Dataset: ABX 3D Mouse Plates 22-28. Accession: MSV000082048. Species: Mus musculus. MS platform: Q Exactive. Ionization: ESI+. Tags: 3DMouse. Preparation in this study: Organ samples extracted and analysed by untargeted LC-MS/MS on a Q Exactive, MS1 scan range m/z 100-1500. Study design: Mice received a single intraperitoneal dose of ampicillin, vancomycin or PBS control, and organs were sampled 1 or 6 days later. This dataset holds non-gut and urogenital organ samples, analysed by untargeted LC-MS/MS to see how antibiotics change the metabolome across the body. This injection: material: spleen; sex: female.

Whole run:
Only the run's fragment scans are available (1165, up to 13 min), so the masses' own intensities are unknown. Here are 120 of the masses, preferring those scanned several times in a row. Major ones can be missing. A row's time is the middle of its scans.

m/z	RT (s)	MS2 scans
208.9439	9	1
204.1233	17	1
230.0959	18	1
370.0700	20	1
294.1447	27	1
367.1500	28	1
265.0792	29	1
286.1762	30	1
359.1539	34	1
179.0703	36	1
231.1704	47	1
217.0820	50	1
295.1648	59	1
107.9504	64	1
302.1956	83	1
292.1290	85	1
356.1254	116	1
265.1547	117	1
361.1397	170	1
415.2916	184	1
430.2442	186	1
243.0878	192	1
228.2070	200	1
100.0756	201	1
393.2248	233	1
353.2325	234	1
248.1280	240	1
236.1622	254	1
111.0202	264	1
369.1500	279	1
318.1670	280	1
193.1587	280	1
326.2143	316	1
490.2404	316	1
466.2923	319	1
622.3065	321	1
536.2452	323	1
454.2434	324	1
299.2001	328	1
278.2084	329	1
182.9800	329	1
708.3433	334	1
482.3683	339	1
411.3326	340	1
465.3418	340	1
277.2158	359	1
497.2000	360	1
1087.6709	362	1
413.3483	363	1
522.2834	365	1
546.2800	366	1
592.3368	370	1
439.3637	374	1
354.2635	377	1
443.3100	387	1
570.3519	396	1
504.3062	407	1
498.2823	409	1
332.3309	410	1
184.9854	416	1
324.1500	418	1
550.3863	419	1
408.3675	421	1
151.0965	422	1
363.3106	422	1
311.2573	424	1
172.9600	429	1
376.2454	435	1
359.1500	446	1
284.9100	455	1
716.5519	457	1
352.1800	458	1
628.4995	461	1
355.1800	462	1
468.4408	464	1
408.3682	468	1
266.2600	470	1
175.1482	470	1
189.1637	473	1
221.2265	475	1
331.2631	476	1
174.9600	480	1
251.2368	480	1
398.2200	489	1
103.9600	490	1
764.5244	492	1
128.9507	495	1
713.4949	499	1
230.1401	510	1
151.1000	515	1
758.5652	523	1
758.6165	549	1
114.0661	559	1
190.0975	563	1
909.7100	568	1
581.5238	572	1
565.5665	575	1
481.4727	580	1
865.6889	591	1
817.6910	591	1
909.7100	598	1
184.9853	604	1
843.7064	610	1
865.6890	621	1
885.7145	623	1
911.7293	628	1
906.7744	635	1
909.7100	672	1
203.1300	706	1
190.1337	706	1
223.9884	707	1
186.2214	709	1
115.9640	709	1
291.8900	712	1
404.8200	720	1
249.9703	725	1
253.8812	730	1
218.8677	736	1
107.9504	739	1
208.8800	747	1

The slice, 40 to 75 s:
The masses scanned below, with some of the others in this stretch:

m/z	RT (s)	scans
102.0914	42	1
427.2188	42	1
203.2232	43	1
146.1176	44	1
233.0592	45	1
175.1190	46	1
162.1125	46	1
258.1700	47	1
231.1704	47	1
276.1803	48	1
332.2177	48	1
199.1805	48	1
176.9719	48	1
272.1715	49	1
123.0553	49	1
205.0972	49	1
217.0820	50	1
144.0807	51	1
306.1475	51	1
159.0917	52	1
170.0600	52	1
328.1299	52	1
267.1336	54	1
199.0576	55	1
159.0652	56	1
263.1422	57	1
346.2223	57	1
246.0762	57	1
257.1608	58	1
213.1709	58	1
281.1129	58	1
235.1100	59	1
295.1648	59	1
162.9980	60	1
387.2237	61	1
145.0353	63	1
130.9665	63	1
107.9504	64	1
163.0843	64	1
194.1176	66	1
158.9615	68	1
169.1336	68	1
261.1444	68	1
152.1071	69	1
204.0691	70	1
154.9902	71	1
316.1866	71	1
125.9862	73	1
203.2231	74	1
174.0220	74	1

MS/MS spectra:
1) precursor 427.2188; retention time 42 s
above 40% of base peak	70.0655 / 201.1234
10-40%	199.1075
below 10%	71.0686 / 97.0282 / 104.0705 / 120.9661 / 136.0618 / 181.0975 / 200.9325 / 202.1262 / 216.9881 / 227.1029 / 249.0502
Best ion formula, uncertain: C19H31N4O7+. (p = 0.67).
Peak assignments:
- 70.0655 C4H8N+
- 104.0705 C4H10NO2+
- 199.1075 C9H15N2O3+
- 201.1234 C9H17N2O3+
- 227.1029 C10H15N2O4+
Ranked candidates for C19H30N4O7 [M+H]+:
- O=C(O)CCCNC(=O)C1CCCN1C(=O)C(CCC(=O)O)NC(=O)C1CCCN1 (in silico): 14%
- something else: 86%

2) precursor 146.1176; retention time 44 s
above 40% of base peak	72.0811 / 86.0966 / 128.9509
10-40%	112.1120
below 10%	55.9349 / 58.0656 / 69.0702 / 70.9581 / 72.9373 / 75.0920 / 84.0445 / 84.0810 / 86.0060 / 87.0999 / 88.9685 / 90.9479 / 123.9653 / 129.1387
The ion is C7H16NO2+. (p = 1.00).
Peak assignments:
- 69.0702 C5H9+
- 72.0811 C4H10N+
- 84.0810 C5H10N+
- 86.0966 C5H12N+

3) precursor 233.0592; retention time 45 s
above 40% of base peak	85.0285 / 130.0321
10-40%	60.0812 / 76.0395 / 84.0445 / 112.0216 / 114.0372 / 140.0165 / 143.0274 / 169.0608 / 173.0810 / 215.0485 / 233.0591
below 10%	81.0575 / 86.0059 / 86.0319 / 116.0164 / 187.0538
The ion is C8H13N2O4S+. (p = 0.99).
Peak assignments:
- 60.0812 C3H10N+
- 76.0395 C2H6NO2+
- 84.0445 C4H6NO+
- 85.0285 C4H5O2+
- 86.0059 C3H4NS+
- 112.0216 C5H6NS+
- 114.0372 C5H8NS+
- 116.0164 C4H6NOS+
- 130.0321 C5H8NOS+
- 140.0165 C6H6NOS+
- 143.0274 C5H7N2OS+
- 169.0608 C7H9N2O3+
- 173.0810 C8H13O4+
- 187.0538 C7H11N2O2S+
- 215.0485 C8H11N2O3S+
- 233.0591 C8H13N2O4S+ (precursor)

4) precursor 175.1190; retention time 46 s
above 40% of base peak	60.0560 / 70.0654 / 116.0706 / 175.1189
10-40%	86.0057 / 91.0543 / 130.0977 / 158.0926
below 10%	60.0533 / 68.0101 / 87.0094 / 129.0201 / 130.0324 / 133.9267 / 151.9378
[M+H]+ of C6H14N4O2; best candidate, uncertain: Arginine, NC(N)=NCCCC(N)C(=O)O. (p = 0.52). Likely class: Carboxylic acids and derivatives.
Peak assignments:
- 70.0654 C4H8N+
- 116.0706 C5H10NO2+
- 130.0977 C5H12N3O+
- 158.0926 C6H12N3O2+
- 175.1189 C6H15N4O2+ (precursor)
Ranked candidates for C6H14N4O2 [M+H]+:
- Arginine, NC(N)=NCCCC(N)C(=O)O: 52%
- 5-amino-2-(diaminomethylideneamino)pentanoic acid, NCCCC(N=C(N)N)C(=O)O: 3%
- something else: 45%

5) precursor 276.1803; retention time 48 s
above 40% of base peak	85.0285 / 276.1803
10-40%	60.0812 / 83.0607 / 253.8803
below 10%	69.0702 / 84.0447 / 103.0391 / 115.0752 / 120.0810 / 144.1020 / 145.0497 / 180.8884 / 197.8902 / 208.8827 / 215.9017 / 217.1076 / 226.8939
acylcarnitine; CAR 6:0;O; C13H25NO5; [M+H]+.
Peak assignments:
- 60.0812 C3H10N+
- 69.0702 C5H9+
- 85.0285 C4H5O2+
- 103.0391 C4H7O3+
- 115.0752 C6H11O2+
- 120.0810 C8H10N+
- 145.0497 C6H9O4+
- 217.1076 C10H17O5+
- 276.1803 C13H26NO5+ (precursor)

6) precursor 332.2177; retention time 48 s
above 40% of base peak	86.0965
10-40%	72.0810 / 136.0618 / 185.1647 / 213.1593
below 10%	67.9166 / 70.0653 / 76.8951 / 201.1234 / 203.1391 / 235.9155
C15H30N3O5+; most likely C15H29N3O5 as [M+H]+. No structure assigned. (p = 0.97).
Peak assignments:
- 70.0653 C4H8N+
- 72.0810 C4H10N+
- 86.0965 C5H12N+
- 185.1647 C10H21N2O+
- 201.1234 C9H17N2O3+
- 213.1593 C11H21N2O2+

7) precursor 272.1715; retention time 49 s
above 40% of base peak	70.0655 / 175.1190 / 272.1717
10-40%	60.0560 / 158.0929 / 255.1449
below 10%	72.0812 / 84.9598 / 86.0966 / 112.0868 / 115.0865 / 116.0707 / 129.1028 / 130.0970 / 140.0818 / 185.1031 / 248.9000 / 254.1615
[M+H]+ of C11H21N5O3; probably Prolylarginine, N=C(N)NCCCC(NC(=O)C1CCCN1)C(=O)O or a near isomer. (p = 0.71).
Peak assignments:
- 70.0655 C4H8N+
- 112.0868 C5H10N3+
- 115.0865 C5H11N2O+
- 116.0707 C5H10NO2+
- 140.0818 C6H10N3O+
- 158.0929 C6H12N3O2+
- 175.1190 C6H15N4O2+
- 255.1449 C11H19N4O3+
- 272.1717 C11H22N5O3+ (precursor)
Ranked candidates for C11H21N5O3 [M+H]+:
- Prolylarginine, N=C(N)NCCCC(NC(=O)C1CCCN1)C(=O)O: 45%
- something else: 55%

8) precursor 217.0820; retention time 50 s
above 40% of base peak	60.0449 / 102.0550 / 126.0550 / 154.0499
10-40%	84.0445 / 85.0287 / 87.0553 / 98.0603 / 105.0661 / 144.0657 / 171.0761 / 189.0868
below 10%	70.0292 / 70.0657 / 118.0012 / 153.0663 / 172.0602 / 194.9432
The ion is C8H13N2O5+. (p = 0.94).
Peak assignments:
- 60.0449 C2H6NO+
- 84.0445 C4H6NO+
- 85.0287 C4H5O2+
- 87.0553 C3H7N2O+
- 98.0603 C5H8NO+
- 102.0550 C4H8NO2+
- 105.0661 C3H9N2O2+
- 126.0550 C6H8NO2+
- 144.0657 C6H10NO3+
- 153.0663 C7H9N2O2+
- 154.0499 C7H8NO3+
- 171.0761 C7H11N2O3+
- 172.0602 C7H10NO4+
- 189.0868 C7H13N2O4+

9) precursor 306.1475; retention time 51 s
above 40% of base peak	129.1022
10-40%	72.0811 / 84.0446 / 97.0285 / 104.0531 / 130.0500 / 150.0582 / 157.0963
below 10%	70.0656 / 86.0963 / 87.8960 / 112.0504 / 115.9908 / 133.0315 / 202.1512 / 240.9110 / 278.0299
C12H24N3O4S+; most likely C12H23N3O4S as [M+H]+. No structure assigned. (p = 0.95).
Peak assignments:
- 70.0656 C4H8N+
- 72.0811 C4H10N+
- 84.0446 C4H6NO+
- 86.0963 C5H12N+
- 97.0285 C5H5O2+
- 104.0531 C4H10NS+
- 112.0504 C4H6N3O+
- 129.1022 C6H13N2O+
- 130.0500 C5H8NO3+
- 133.0315 C5H9O2S+
- 150.0582 C5H12NO2S+
- 157.0963 C7H13N2O2+
Ranked candidates for C12H23N3O4S [M+H]+:
- Val-Gly-Met, CSCCC(NC(=O)CNC(=O)C(N)C(C)C)C(=O)O: 23%
- Gly-Val-Met, CSCCC(NC(=O)C(NC(=O)CN)C(C)C)C(=O)O: 10%
- something else: 67%

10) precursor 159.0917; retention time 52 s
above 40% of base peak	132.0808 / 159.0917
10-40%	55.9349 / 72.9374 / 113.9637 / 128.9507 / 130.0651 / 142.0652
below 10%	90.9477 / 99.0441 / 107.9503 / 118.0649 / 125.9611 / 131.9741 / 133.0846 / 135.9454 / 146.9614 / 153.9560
The ion is C10H11N2+. (p = 0.96).
Peak assignments:
- 118.0649 C8H8N+
- 130.0651 C9H8N+
- 132.0808 C9H10N+
- 142.0652 C10H8N+
- 159.0917 C10H11N2+ (precursor)

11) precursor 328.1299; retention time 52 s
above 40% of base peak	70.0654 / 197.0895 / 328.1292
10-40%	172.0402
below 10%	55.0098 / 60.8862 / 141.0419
Elutes with scan 9, and the two masses fit one molecule, C12H23N3O4S, as [M+H]+ there and [M+Na]+ here. The ion is then C12H23N3NaO4S+.
Peak assignments:
- 70.0654 C4H8N+
- 197.0895 C7H14N2NaO3+
- 328.1292 C12H23N3NaO4S+ (precursor)
Ranked candidates for C12H23N3O4S [M+Na]+:
- Gly-Val-Met, CSCCC(NC(=O)C(NC(=O)CN)C(C)C)C(=O)O: 14%
- Val-Gly-Met, CSCCC(NC(=O)CNC(=O)C(N)C(C)C)C(=O)O: 3%
- something else: 83%

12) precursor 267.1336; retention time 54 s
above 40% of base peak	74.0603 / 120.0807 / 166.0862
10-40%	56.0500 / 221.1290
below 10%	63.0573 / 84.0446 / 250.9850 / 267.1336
Putatively H-Thr-Phe-OH (C13H18N2O4, [M+H]+): CC(O)C(N)C(=O)NC(Cc1ccccc1)C(=O)O.
Peak assignments:
- 56.0500 C3H6N+
- 74.0603 C3H8NO+
- 84.0446 C4H6NO+
- 120.0807 C8H10N+ phenylalanine immonium
- 166.0862 C9H12NO2+ (*NC(Cc1ccccc1)C(=O)O)
- 221.1290 C12H17N2O2+
- 267.1336 C13H19N2O4+ (precursor)

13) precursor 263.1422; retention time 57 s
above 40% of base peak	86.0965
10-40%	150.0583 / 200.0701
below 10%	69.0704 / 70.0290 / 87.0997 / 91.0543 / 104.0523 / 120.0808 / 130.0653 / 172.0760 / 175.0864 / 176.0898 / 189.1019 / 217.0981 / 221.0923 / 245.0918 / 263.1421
[M+H]+ of C11H22N2O3S; probably Leu-met, CSCCC(NC(=O)C(N)CC(C)C)C(=O)O or a near isomer. (p = 0.72).
Peak assignments:
- 69.0704 C5H9+
- 70.0290 C3H4NO+
- 86.0965 C5H12N+
- 91.0543 C7H7+
- 120.0808 C8H10N+
- 150.0583 C5H12NO2S+
- 263.1421 C11H23N2O3S+ (precursor)
Ranked candidates for C11H22N2O3S [M+H]+:
- Leu-met, CSCCC(NC(=O)C(N)CC(C)C)C(=O)O: 18%
- H-Ile-Met-OH, CCC(C)C(N)C(=O)NC(CCSC)C(=O)O: 10%
- something else: 72%

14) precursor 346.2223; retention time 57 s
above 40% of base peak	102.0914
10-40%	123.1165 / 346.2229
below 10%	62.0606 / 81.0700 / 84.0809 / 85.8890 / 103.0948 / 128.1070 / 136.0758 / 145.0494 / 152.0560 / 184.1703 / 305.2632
The ion is C17H32NO6+. (p = 0.99).
Peak assignments:
- 102.0914 C5H12NO+
- 123.1165 C9H15+
- 152.0560 C4H10NO5+
- 346.2229 C17H32NO6+ (precursor)

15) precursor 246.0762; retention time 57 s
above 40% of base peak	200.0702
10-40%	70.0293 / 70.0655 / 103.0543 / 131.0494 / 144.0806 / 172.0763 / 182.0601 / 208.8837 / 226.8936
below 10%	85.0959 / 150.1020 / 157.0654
The ion is C13H12NO4+. (p = 0.99).
Peak assignments:
- 70.0293 C3H4NO+
- 103.0543 C8H7+
- 131.0494 C9H7O+
- 144.0806 C10H10N+
- 157.0654 C11H9O+
- 172.0763 C11H10NO+
- 182.0601 C12H8NO+
- 200.0702 C12H10NO2+

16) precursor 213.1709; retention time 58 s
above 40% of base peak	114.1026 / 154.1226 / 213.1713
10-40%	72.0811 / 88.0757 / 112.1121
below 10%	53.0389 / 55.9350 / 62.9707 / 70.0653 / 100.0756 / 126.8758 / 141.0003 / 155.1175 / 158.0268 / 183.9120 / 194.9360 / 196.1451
The ion is C10H21N4O+. (p = 0.99).
Peak assignments:
- 70.0653 C4H8N+
- 72.0811 C4H10N+
- 88.0757 C4H10NO+
- 100.0756 C5H10NO+
- 112.1121 C7H14N+
- 114.1026 C5H12N3+
- 154.1226 C9H16NO+
- 155.1175 C8H15N2O+
- 196.1451 C10H18N3O+
- 213.1713 C10H21N4O+ (precursor)

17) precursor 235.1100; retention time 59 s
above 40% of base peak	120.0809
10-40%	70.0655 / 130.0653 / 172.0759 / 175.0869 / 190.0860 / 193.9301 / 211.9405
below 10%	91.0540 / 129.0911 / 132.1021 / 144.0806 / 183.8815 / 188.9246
C12H15N2O3+; most likely C12H14N2O3 as [M+H]+. No structure assigned. (p = 0.89).
Peak assignments:
- 70.0655 C4H8N+
- 91.0540 C7H7+
- 120.0809 C8H10N+
- 130.0653 C9H8N+
- 144.0806 C10H10N+
- 172.0759 C11H10NO+
- 175.0869 C10H11N2O+
- 190.0860 C11H12NO2+

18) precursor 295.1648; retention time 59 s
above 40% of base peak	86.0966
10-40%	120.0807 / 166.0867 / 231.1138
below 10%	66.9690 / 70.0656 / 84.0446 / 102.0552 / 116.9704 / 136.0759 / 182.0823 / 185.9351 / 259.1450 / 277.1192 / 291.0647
[M+H]+ of C15H22N2O4; a weak lead is H-Leu-Tyr-OH, CC(C)CC(N)C(=O)NC(Cc1ccc(O)cc1)C(=O)O or something close to it. (p = 0.55).
Peak assignments:
- 86.0966 C5H12N+
- 120.0807 C8H10N+
- 136.0759 C8H10NO+
- 166.0867 C9H12NO2+
- 182.0823 C9H12NO3+
- 231.1138 C13H15N2O2+
- 259.1450 C15H19N2O2+

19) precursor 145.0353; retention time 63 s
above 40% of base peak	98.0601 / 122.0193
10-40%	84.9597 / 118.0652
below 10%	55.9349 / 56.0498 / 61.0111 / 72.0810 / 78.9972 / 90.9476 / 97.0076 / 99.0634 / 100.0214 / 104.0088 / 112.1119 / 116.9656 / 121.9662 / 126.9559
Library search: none. Formula: undetermined.

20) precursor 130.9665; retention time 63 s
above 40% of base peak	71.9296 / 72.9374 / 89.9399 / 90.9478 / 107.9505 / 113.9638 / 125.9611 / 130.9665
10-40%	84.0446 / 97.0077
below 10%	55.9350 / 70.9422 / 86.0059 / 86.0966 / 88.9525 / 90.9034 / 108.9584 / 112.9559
Reads as inorganic or metal-containing ion. (p = 0.80)

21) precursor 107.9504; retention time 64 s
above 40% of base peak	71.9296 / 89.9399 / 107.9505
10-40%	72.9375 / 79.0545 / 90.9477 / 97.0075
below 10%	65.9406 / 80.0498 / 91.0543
Reads as inorganic or metal-containing ion. (p = 0.80)

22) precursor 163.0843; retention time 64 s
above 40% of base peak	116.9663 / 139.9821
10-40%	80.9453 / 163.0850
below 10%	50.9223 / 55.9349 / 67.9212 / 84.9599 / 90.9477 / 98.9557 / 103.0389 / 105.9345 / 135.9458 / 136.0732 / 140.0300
Reads as inorganic or metal-containing ion. This scan alone may not settle the call. (p = 0.78)

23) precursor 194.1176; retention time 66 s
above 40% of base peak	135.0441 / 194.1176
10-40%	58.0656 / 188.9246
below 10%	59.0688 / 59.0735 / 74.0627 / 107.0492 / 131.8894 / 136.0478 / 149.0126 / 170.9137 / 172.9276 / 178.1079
[M]+ of C11H16NO2; a weak lead is (4-carboxyphenyl)methyl-trimethylazanium, C[N+](C)(C)Cc1ccc(C(=O)O)cc1 or something close to it. (p = 0.51).
Peak assignments:
- 58.0656 C3H8N+
- 107.0492 C7H7O+
- 135.0441 C8H7O2+
- 194.1176 C11H16NO2+ (precursor)
Ranked candidates for C11H16NO2 [M]+:
- (4-carboxyphenyl)methyl-trimethylazanium, C[N+](C)(C)Cc1ccc(C(=O)O)cc1: 39%
- (3-carboxyphenyl)methyl-trimethylazanium, C[N+](C)(C)Cc1cccc(C(=O)O)c1: 3%
- something else: 58%

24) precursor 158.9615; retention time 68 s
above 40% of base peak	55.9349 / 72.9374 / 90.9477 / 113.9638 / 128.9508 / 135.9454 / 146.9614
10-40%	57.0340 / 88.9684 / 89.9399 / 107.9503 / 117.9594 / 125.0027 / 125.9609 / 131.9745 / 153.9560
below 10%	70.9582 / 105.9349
Reads as salt cluster ion. (p = 0.80)

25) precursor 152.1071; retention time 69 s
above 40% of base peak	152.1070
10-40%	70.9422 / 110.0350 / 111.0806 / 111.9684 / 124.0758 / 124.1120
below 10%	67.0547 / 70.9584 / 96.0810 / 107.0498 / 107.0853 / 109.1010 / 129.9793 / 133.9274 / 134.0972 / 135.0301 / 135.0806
Best ion formula, uncertain: C9H14NO+. This scan alone may not settle the call. (p = 0.74).
Peak assignments:
- 67.0547 C5H7+
- 96.0810 C6H10N+
- 107.0498 C7H7O+
- 107.0853 C8H11+
- 109.1010 C8H13+
- 111.0806 C7H11O+
- 124.0758 C7H10NO+
- 124.1120 C8H14N+
- 134.0972 C9H12N+
- 135.0806 C9H11O+
- 152.1070 C9H14NO+ (precursor)

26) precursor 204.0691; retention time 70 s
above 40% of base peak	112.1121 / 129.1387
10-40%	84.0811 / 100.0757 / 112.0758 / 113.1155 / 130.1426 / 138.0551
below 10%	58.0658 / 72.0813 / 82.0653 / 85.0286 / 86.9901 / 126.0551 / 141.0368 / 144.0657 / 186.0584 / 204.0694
Best ion formula, uncertain: C8H14NO3S+. (p = 0.60).
Peak assignments:
- 72.0813 C4H10N+
- 82.0653 C5H8N+
- 84.0811 C5H10N+
- 85.0286 C4H5O2+
- 100.0757 C5H10NO+
- 112.0758 C6H10NO+
- 112.1121 C7H14N+
- 126.0551 C6H8NO2+
- 138.0551 C7H8NO2+
- 186.0584 C8H12NO2S+
- 204.0694 C8H14NO3S+ (precursor)

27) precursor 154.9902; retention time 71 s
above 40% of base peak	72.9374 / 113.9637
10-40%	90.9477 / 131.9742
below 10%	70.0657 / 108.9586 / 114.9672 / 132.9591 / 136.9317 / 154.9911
Reads as inorganic or metal-containing ion. (p = 0.80)

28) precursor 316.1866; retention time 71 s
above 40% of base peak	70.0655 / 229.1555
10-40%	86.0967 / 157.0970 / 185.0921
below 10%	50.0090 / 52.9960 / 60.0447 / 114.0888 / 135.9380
[M+H]+ of C14H25N3O5; a weak lead is Ser-Pro-Ile, CCC(C)C(NC(=O)C1CCCN1C(=O)C(N)CO)C(=O)O or something close to it. (p = 0.55).
Peak assignments:
- 60.0447 C2H6NO+
- 70.0655 C4H8N+
- 86.0967 C5H12N+
- 157.0970 C7H13N2O2+
- 185.0921 C8H13N2O3+
- 229.1555 C11H21N2O3+

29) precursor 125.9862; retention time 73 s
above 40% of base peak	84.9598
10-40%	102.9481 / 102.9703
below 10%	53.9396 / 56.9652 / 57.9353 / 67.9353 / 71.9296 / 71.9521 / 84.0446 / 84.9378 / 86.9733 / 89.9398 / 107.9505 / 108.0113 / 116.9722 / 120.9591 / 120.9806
Reads as inorganic or metal-containing ion. (p = 0.80)

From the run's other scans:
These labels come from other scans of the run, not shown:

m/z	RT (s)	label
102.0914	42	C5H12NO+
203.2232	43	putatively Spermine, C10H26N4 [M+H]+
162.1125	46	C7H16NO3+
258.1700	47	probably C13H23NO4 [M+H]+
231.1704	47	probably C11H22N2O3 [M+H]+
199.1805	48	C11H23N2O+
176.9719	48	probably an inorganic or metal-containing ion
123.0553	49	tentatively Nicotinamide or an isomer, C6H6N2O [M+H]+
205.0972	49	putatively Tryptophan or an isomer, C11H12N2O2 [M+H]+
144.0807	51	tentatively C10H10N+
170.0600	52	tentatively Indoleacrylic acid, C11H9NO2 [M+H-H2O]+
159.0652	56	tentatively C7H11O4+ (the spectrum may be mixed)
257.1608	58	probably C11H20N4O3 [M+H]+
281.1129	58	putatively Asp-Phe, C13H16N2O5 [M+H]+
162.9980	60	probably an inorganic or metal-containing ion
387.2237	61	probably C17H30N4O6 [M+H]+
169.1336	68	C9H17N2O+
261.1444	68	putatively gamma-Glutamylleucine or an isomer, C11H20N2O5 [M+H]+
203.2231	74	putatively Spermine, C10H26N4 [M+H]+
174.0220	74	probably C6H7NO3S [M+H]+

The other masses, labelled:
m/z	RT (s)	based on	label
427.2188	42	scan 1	tentatively C19H31N4O7+
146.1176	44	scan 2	C7H16NO2+
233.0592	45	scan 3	C8H13N2O4S+
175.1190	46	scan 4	tentatively Arginine, C6H14N4O2 [M+H]+
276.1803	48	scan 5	CAR 6:0;O, C13H25NO5 [M+H]+
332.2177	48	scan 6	probably C15H29N3O5 [M+H]+
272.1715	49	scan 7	likely Prolylarginine or an isomer, C11H21N5O3 [M+H]+
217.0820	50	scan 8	C8H13N2O5+
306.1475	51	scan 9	probably C12H23N3O4S [M+H]+
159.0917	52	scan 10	C10H11N2+
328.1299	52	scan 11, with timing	probably [M+Na]+ of the molecule that gives 306.1475 (C12H23N3O4S)
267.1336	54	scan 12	putatively H-Thr-Phe-OH, C13H18N2O4 [M+H]+
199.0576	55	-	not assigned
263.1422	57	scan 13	likely Leu-met or an isomer, C11H22N2O3S [M+H]+
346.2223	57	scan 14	C17H32NO6+
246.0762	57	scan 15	C13H12NO4+
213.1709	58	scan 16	C10H21N4O+
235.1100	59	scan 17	probably C12H14N2O3 [M+H]+
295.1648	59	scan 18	tentatively H-Leu-Tyr-OH or an isomer, C15H22N2O4 [M+H]+
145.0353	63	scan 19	not assigned
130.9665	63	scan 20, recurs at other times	probably an inorganic or metal-containing ion (perhaps background, or a peak's tail)
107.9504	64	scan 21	probably an inorganic or metal-containing ion
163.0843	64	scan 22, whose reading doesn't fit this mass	not assigned
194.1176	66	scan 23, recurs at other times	tentatively (4-carboxyphenyl)methyl-trimethylazanium or an isomer, C11H16NO2 [M]+, usually a lab contaminant (perhaps background, or a peak's tail)
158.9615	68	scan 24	probably a salt cluster ion
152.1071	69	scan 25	tentatively C9H14NO+
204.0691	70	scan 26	tentatively C8H14NO3S+
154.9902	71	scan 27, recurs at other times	probably an inorganic or metal-containing ion (perhaps background, or a peak's tail)
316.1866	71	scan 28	tentatively Ser-Pro-Ile or an isomer, C14H25N3O5 [M+H]+
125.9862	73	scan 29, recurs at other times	probably an inorganic or metal-containing ion (perhaps background, or a peak's tail)

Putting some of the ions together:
- At 51 s, 2 masses probably come from one molecule, C12H23N3O4S: 306.1475 [M+H]+ and 328.1299 [M+Na]+.